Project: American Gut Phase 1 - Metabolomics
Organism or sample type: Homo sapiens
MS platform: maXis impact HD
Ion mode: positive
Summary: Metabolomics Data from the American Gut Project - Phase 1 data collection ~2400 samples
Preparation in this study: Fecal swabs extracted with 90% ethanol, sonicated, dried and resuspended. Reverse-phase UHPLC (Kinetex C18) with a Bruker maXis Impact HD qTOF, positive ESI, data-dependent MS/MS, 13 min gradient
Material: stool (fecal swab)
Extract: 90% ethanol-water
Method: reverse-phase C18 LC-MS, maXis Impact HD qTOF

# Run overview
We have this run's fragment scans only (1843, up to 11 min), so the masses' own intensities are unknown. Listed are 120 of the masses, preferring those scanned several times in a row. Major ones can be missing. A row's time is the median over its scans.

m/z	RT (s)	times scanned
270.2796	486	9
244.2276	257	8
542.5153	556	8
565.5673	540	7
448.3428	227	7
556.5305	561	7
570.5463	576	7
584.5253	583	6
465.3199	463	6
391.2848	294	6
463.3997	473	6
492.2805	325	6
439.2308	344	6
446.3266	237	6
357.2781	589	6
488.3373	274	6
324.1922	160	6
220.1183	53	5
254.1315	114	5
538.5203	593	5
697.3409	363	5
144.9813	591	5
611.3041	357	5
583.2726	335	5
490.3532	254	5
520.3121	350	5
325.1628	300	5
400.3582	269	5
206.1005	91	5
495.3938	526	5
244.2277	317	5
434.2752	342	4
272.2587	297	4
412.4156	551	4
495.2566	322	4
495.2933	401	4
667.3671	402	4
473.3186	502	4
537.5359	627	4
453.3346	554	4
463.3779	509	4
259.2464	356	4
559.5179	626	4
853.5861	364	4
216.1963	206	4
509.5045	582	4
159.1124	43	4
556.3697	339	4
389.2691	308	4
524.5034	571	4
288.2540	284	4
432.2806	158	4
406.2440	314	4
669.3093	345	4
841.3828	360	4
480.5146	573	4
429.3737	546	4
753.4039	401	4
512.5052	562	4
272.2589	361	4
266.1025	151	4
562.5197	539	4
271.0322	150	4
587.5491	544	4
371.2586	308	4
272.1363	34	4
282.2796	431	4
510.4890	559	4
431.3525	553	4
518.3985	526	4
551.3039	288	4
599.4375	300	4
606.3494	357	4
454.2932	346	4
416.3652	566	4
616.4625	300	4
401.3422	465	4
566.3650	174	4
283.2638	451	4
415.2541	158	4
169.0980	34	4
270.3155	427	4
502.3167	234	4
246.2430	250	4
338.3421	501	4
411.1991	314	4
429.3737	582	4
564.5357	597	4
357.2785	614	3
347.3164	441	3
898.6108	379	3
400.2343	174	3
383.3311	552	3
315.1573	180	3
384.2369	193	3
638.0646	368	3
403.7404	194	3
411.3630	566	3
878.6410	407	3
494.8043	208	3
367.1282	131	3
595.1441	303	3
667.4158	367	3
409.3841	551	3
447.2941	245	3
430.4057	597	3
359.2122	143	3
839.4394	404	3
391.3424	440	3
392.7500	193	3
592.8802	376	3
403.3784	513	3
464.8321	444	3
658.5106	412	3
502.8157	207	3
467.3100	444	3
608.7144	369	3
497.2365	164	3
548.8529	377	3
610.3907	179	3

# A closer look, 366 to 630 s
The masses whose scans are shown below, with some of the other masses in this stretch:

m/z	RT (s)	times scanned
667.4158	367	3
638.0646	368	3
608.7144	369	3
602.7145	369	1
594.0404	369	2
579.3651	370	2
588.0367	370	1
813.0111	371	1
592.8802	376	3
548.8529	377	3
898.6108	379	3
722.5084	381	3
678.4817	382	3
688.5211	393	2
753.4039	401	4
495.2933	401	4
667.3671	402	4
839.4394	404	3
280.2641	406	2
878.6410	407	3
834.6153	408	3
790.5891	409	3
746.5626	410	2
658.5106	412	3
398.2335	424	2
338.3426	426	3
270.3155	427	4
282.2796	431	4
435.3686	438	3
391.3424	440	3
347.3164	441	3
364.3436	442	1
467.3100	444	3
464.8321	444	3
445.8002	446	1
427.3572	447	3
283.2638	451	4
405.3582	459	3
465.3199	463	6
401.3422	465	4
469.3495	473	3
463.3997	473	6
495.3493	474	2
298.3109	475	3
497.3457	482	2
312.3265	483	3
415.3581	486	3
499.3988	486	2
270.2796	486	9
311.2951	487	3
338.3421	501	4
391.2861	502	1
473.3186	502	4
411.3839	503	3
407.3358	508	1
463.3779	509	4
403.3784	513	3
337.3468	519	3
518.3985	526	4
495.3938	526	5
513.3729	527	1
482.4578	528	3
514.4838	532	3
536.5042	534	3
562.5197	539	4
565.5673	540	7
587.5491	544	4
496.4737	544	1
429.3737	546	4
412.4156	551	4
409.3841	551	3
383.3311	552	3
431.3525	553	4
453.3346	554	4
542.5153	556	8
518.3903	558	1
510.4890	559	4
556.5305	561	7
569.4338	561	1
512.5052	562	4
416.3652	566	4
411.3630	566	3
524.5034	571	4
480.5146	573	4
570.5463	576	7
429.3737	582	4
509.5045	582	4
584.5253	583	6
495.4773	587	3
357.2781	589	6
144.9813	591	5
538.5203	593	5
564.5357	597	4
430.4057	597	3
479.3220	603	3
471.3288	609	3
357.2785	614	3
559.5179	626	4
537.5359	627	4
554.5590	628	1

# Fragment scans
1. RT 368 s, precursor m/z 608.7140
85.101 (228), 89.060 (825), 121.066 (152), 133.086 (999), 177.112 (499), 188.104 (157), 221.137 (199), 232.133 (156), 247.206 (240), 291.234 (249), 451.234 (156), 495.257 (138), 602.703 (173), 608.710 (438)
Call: By mass alone: 133.086 C6H13O3+, 121.066 C8H9O+, 89.060 C4H9O2+, 85.101 C6H13+. No formula scored well. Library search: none.

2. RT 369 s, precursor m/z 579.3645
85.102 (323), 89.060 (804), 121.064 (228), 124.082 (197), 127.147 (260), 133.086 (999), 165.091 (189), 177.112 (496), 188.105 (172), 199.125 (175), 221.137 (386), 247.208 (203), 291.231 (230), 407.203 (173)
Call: By mass alone: 127.147 C9H19+, 89.060 C4H9O2+, 85.102 C6H13+. No formula scored well. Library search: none.

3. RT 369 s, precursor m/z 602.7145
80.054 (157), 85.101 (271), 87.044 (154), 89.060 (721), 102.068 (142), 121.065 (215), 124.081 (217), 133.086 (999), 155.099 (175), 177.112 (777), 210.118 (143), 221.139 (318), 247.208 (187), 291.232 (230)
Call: By mass alone: 133.086 C6H13O3+, 89.060 C4H9O2+, 87.044 C4H7O2+, 85.101 C6H13+. No formula scored well. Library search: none.

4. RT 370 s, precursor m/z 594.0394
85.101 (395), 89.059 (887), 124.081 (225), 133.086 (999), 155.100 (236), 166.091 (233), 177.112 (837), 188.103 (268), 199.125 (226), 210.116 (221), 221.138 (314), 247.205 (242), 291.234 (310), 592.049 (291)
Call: By mass alone: 89.059 C4H9O2+, 85.101 C6H13+. No formula scored well. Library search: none.

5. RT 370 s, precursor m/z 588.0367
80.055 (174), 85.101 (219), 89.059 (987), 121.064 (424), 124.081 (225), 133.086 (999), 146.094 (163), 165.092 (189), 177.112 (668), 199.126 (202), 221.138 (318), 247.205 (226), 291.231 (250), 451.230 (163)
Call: By mass alone: 89.059 C4H9O2+, 85.101 C6H13+. No formula scored well. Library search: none.

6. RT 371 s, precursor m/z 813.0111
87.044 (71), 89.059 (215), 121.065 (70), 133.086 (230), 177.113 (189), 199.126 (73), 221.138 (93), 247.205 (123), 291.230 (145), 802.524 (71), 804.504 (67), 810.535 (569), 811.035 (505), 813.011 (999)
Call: By mass alone: 133.086 C6H13O3+, 121.065 C8H9O+, 89.059 C4H9O2+, 87.044 C4H7O2+. No formula scored well. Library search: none.

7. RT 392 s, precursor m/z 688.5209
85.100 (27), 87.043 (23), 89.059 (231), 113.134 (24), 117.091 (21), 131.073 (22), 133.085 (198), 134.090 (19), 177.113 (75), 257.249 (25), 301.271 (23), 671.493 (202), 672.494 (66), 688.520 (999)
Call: Likely formula C34H70O12 ([M+NH4]+, ion C34H74NO12+).
Chance of each structure for C34H70O12 [M+NH4]+: CCCCCCCCCCCCOCCOCCOCCOCCOCCOCCOCCOCCOCCOCCOCCO: 0.48; other: 0.52
Peak formulas, by exact mass: 85.100 C6H13+; 87.043 C4H7O2+; 89.059 C4H9O2+; 117.091 C6H13O2+; 133.085 C6H13O3+; 177.113 C8H17O4+; 257.249 C16H33O2+; 671.493 C34H71O12+; 688.520 C34H74NO12+ precursor

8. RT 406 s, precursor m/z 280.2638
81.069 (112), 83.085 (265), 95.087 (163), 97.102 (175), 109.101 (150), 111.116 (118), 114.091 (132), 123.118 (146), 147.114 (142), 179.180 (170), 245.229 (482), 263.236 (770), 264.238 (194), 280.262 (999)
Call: Probably FA 18:2 amide, C18H33NO, as [M+H]+.
Peak formulas, by exact mass: 81.069 C6H9+; 83.085 C6H11+; 109.101 C8H13+; 111.116 C8H15+; 114.091 C6H12NO+; 123.118 C9H15+; 179.180 C13H23+; 263.236 C18H31O+; 280.262 C18H34NO+ precursor

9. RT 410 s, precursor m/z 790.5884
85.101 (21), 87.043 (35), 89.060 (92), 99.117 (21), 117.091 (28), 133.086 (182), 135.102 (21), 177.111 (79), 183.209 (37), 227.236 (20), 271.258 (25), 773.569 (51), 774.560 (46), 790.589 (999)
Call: Composition C39H84NO14+; not identified further.
Peak formulas, by exact mass: 85.101 C6H13+; 87.043 C4H7O2+; 89.060 C4H9O2+; 99.117 C7H15+; 117.091 C6H13O2+; 133.086 C6H13O3+; 135.102 C6H15O3+; 177.111 C8H17O4+; 227.236 C15H31O+; 774.560 C38H80NO14+; 790.589 C39H84NO14+ precursor

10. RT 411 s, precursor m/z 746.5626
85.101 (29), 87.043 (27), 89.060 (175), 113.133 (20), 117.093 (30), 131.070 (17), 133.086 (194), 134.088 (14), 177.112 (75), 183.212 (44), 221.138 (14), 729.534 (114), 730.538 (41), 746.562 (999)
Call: Likely formula C37H76O13 ([M+NH4]+, ion C37H80NO13+).
Chance of each structure for C37H76O13 [M+NH4]+: CCCCCCCCCCCCCOCCOCCOCCOCCOCCOCCOCCOCCOCCOCCOCCOCCO: 0.34; CC(C)CCCCCCCCCCOCCOCCOCCOCCOCCOCCOCCOCCOCCOCCOCCOCCO: 0.06; other: 0.60
Peak formulas, by exact mass: 85.101 C6H13+; 87.043 C4H7O2+; 89.060 C4H9O2+; 113.133 C8H17+; 131.070 C6H11O3+; 133.086 C6H13O3+; 177.112 C8H17O4+; 183.212 C13H27+; 221.138 C10H21O5+; 729.534 C37H77O13+; 746.562 C37H80NO13+ precursor

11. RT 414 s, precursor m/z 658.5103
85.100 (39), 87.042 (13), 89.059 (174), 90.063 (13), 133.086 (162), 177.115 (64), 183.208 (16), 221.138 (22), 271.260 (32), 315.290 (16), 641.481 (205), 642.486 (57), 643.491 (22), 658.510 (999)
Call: Composition C33H72NO11+; not identified further. Class: Organooxygen compounds.
Peak formulas, by exact mass: 85.100 C6H13+; 89.059 C4H9O2+; 133.086 C6H13O3+; 177.115 C11H15NO+•; 221.138 C10H21O5+; 315.290 C19H39O3+; 641.481 C33H69O11+; 658.510 C33H72NO11+ precursor

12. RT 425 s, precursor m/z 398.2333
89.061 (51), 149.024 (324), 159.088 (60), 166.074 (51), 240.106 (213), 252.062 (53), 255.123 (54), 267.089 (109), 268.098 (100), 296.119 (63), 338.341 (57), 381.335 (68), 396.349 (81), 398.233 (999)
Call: Tentatively Diethylamino hydroxybenzoyl hexyl benzoate, CCCCCCOC(=O)c1ccccc1C(=O)c1ccc(N(CC)CC)cc1O (C24H31NO4, [M+H]+).

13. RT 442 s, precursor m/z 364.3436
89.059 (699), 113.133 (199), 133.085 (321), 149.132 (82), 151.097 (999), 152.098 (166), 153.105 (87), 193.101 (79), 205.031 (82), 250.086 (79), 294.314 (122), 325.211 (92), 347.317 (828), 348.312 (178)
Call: Tentatively 2-[2-(2-tetradecoxyethoxy)ethoxy]ethanol, CCCCCCCCCCCCCCOCCOCCOCCO or a related isomer (C20H42O4, [M+NH4]+).
Peak formulas, by exact mass: 113.133 C8H17+; 149.132 C11H17+; 151.097 C6H15O4+; 347.317 C20H43O4+; 348.312 C19H42NO4+

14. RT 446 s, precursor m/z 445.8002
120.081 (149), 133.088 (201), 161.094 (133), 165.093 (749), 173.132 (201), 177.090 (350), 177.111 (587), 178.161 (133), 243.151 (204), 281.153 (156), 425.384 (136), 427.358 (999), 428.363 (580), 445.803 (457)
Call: By mass alone: 173.132 C13H17+, 120.081 C8H10N+. No formula scored well. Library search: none.

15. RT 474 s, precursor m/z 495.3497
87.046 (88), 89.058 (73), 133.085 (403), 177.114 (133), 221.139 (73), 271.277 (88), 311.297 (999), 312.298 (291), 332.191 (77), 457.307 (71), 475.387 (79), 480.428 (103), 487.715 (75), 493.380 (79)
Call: Tentative composition C32H47O4+. This scan alone may not settle the call.

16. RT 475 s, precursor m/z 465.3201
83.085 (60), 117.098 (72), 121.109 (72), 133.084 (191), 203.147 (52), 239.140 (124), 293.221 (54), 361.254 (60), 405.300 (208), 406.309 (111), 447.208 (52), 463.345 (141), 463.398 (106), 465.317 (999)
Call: Precursor loses C2H4O2 to 405.300. By mass alone: 83.085 C6H11+. No formula scored well. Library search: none.

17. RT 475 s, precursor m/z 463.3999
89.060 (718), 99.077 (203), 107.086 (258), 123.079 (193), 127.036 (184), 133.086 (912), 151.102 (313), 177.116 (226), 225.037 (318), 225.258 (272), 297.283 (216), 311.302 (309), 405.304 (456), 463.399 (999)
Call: Tentative composition C26H55O6+. Some main peaks are unassigned, so the spectrum may be mixed.

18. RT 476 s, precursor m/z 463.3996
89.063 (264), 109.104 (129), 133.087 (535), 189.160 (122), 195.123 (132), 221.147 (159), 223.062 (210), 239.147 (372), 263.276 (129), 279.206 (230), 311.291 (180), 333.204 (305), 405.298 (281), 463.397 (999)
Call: Composition C26H55O6+; not identified further. This scan alone may not settle the call. Some main peaks are unassigned, so the spectrum may be mixed.

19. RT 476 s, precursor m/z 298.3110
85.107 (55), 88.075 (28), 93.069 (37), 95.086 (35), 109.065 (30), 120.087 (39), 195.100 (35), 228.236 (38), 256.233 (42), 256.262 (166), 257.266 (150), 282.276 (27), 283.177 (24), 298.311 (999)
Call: Tentatively amylamine-C14:0, CCCCCCCCCCCCCC(=O)NCCCCC or a related isomer (C19H39NO, [M+H]+).

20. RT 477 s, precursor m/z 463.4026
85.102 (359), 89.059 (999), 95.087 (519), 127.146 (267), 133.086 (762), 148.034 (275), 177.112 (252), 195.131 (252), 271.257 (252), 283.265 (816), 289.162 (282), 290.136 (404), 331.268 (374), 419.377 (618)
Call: By mass alone: 89.059 C4H9O2+, 85.102 C6H13+. No formula scored well. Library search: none.

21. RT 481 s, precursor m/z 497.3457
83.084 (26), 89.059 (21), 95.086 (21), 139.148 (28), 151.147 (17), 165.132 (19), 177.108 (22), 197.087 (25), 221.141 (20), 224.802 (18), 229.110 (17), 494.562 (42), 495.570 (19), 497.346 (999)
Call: Tentative composition C28H49O7+. This scan alone may not settle the call.

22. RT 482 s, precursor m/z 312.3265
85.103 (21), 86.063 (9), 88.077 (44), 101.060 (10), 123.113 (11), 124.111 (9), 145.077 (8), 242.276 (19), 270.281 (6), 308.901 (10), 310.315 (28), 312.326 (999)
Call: Composition C20H42NO+; not identified further. This scan alone may not settle the call.

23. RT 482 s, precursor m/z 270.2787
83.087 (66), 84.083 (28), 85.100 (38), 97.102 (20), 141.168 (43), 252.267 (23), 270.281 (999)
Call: Tentative composition C17H36NO+. This scan alone may not settle the call.

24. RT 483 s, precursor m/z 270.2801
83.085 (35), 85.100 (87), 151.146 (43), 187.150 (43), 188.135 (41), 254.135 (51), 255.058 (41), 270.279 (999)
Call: Tentative composition C17H36NO+.

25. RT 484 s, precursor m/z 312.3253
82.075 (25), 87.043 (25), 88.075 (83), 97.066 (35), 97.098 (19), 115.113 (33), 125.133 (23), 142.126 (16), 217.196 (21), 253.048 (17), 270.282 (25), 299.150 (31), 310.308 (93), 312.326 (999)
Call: Composition C20H42NO+; not identified further. This scan alone may not settle the call.

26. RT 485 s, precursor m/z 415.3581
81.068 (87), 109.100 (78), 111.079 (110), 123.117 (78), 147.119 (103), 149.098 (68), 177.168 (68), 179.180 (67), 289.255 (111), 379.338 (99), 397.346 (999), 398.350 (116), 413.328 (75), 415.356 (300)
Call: Likely formula C28H46O2 ([M+H]+, ion C28H47O2+).
Chance of each structure for C28H46O2 [M+H]+: C=C(CCC(C)C1CCC2C3=C(CCC21C)C1(C)CCC(O)CC1C(O)C3)C(C)C: 0.15; zymosterol intermediate 1a, CC(C)=CCCC(C)C1CCC2C3=C(CCC21C)C1(C)CCC(O)C(CO)C1CC3: 0.10; C=C(CCC(C)C1CCC2C3C(=O)CC4CC(O)CCC4(C)C3CCC12C)C(C)C (in silico): 0.03; other: 0.72
Peak formulas, by exact mass: 111.079 C7H11O+; 123.117 C9H15+; 179.180 C13H23+; 379.338 C28H43+; 397.346 C28H45O+; 415.356 C28H47O2+ precursor

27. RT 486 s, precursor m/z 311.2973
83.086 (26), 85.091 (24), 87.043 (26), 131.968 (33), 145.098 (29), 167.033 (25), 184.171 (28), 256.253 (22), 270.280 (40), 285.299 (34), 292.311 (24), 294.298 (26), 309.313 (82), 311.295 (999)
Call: By mass alone: 83.086 C6H11+. No formula scored well. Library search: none.

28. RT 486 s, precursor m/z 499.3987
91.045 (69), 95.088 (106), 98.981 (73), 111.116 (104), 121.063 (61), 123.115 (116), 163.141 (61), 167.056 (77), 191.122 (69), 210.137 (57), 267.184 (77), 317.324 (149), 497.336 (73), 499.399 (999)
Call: By mass alone: 111.116 C8H15+. No formula scored well. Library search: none.

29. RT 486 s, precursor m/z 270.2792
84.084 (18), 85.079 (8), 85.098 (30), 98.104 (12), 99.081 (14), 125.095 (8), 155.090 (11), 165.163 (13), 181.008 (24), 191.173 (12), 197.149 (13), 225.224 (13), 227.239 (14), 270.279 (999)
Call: Tentative composition C17H36NO+.

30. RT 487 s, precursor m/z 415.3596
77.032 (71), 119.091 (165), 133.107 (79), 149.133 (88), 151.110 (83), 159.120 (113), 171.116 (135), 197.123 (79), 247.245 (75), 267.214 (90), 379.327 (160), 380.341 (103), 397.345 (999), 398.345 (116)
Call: Tentative composition C28H47O2+. This scan alone may not settle the call.
Chance of each structure for C28H46O2 [M+H]+: CC(C)CCCC(C)C1CCC2(C=O)C3=CCC4CC(O)CCC4(C)C3CCC12C: 0.11; C=C(CCC(C)C1CCC2C3=C(CCC21C)C1(C)CCC(O)CC1C(O)C3)C(C)C: 0.06; zymosterol intermediate 1a, CC(C)=CCCC(C)C1CCC2C3=C(CCC21C)C1(C)CCC(O)C(CO)C1CC3: 0.06; 24-methylene-cholest-5-en-3beta,23R-diol, C=C(C(C)C)C(O)CC(C)C1CCC2C3CC=C4CC(O)CCC4(C)C3CCC12C: 0.05; other: 0.72
Peak formulas, by exact mass: 149.133 C11H17+; 171.116 C13H15+; 380.341 C28H44+•; 397.345 C28H45O+

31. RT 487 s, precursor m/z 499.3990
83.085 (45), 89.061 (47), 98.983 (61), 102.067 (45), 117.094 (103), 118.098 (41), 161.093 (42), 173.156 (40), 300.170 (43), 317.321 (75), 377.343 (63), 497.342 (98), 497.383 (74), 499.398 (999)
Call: By mass alone: 83.085 C6H11+. No formula scored well. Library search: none.

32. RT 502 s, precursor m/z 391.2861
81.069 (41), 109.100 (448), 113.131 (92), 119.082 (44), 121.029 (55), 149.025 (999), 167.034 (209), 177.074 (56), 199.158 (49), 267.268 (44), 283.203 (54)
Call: Likely formula C24H38O4 ([M+H]+, ion C24H39O4+).

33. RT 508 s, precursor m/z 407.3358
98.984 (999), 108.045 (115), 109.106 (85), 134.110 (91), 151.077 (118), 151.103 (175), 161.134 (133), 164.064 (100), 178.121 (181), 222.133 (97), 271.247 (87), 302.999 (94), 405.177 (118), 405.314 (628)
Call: By mass alone: 108.045 C6H6NO+. No formula scored well. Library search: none.

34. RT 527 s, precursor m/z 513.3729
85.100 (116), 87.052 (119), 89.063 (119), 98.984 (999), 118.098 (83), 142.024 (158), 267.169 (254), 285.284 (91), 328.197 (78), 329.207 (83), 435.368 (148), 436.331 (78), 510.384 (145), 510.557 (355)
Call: By mass alone: 118.098 C4H12N3O+, 85.100 C6H13+. No formula scored well. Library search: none.

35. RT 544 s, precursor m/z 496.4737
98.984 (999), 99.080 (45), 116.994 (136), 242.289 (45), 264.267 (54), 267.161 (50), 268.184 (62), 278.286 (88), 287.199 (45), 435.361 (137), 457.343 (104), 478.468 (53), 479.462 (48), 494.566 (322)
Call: Tentative composition C31H62NO3+. This scan alone may not settle the call. Some main peaks are unassigned, so the spectrum may be mixed.

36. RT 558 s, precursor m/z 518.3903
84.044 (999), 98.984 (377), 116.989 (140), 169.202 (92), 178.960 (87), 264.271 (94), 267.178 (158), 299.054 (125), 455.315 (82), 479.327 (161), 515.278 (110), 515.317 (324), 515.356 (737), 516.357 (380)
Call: By mass alone: 84.044 C4H6NO+. No formula scored well. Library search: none.

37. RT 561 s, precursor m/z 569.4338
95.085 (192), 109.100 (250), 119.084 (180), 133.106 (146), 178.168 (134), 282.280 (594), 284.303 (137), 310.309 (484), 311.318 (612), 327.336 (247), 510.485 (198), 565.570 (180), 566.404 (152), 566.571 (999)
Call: By mass alone: 95.085 C7H11+. No formula scored well. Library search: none.

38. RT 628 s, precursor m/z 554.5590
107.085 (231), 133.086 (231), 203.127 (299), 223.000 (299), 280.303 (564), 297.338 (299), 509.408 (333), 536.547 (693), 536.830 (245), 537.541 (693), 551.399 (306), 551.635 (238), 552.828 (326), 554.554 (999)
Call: Precursor loses H2O to 536.547. By mass alone: 133.086 C6H13O3+, 107.085 C8H11+. No formula scored well. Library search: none.

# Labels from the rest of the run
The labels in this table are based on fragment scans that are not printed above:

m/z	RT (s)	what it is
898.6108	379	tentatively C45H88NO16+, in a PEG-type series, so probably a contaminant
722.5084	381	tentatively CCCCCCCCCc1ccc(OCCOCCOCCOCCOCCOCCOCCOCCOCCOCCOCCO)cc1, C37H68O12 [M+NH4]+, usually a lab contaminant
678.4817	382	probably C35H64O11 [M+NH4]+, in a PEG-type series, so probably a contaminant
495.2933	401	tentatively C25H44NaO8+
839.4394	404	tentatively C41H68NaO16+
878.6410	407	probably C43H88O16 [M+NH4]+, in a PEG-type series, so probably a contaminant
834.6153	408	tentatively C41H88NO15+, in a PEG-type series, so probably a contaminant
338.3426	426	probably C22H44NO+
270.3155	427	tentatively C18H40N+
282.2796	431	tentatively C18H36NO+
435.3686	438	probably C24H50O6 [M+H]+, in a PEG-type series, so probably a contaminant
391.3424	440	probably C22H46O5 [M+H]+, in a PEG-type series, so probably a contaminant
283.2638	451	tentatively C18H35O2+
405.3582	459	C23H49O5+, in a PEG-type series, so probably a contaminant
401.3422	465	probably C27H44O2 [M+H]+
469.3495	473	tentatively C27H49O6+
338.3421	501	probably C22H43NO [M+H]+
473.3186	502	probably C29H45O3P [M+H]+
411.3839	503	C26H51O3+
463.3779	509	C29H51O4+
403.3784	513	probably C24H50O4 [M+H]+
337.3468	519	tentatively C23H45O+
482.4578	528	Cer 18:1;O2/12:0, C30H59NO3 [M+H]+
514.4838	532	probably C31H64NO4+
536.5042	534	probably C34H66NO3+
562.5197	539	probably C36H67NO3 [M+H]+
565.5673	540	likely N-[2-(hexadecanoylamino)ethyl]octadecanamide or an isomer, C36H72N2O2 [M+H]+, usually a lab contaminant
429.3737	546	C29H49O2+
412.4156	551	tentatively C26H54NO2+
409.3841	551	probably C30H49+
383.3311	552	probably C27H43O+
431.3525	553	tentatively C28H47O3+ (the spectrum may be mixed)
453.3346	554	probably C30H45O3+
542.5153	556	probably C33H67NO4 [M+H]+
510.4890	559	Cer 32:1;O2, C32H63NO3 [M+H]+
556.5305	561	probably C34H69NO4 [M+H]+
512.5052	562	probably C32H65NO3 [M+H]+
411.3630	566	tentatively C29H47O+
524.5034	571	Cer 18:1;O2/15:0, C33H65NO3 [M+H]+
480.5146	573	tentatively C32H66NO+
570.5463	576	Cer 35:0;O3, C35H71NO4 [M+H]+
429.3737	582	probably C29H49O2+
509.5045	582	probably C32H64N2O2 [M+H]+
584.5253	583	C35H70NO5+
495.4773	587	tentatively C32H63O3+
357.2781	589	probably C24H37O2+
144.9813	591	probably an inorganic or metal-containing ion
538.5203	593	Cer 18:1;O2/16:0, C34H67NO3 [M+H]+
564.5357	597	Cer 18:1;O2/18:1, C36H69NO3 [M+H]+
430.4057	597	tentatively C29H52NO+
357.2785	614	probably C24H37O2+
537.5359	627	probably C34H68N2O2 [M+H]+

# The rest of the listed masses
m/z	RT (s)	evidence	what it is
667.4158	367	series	probably an ethoxylated polymer, one of a series 44.026 Da apart in neutral mass
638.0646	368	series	probably an ethoxylated polymer, one of a series 44.026 Da apart in neutral mass
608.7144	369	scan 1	not assigned
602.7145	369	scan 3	not assigned
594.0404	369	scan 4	not assigned
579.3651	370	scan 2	not assigned
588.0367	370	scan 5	not assigned
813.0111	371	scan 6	not assigned
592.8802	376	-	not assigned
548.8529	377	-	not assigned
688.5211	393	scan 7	probably C34H70O12 [M+NH4]+, in a PEG-type series, so probably a contaminant
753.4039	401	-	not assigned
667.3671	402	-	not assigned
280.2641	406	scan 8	likely FA 18:2 amide, C18H33NO [M+H]+
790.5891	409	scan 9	C39H84NO14+, in a PEG-type series, so probably a contaminant
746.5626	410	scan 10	probably C37H76O13 [M+NH4]+, in a PEG-type series, so probably a contaminant
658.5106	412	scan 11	C33H72NO11+, in a PEG-type series, so probably a contaminant
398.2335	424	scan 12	tentatively Diethylamino hydroxybenzoyl hexyl benzoate, C24H31NO4 [M+H]+
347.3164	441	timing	probably [M+H]+ of the molecule that gives 364.3436 (tentatively 2-[2-(2-tetradecoxyethoxy)ethoxy]ethanol or an isomer), usually a lab contaminant
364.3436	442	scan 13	tentatively 2-[2-(2-tetradecoxyethoxy)ethoxy]ethanol or an isomer, C20H42O4 [M+NH4]+, usually a lab contaminant
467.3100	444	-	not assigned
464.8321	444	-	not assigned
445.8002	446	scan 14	not assigned
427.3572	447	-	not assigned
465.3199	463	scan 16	not assigned
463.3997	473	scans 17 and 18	tentatively C26H55O6+ (the spectrum may be mixed)
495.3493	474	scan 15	tentatively C32H47O4+
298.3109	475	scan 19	tentatively amylamine-C14:0 or an isomer, C19H39NO [M+H]+
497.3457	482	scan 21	tentatively C28H49O7+
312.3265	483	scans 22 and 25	probably C20H42NO+
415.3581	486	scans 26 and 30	probably C28H46O2 [M+H]+
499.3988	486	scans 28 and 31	not assigned
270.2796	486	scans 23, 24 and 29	tentatively C17H36NO+
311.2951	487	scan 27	not assigned
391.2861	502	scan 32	probably C24H38O4 [M+H]+
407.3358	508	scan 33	not assigned
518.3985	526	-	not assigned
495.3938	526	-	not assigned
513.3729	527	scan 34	not assigned
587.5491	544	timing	probably [M+Na]+ of the molecule that gives 565.5673 (likely N-[2-(hexadecanoylamino)ethyl]octadecanamide or an isomer), usually a lab contaminant
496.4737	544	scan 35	tentatively C31H62NO3+ (the spectrum may be mixed)
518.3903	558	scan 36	not assigned
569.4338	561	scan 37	not assigned
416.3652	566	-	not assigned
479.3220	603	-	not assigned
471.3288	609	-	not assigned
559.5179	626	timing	probably [M+Na]+ of the molecule that gives 537.5359 (C34H68N2O2)
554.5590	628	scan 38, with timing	probably [M+NH4]+ of the molecule that gives 537.5359 (C34H68N2O2)

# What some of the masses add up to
- At 442 s, 2 masses probably come from one molecule, tentatively 2-[2-(2-tetradecoxyethoxy)ethoxy]ethanol or an isomer (C20H42O4), usually a lab contaminant: 364.3436 [M+NH4]+ and 347.3164 [M+H]+.
- At 540 s, 2 masses probably come from one molecule, likely N-[2-(hexadecanoylamino)ethyl]octadecanamide or an isomer (C36H72N2O2), usually a lab contaminant: 565.5673 [M+H]+ and 587.5491 [M+Na]+.
- At 627 s, 3 masses probably come from one molecule, C34H68N2O2: 537.5359 [M+H]+, 559.5179 [M+Na]+ and 554.5590 [M+NH4]+.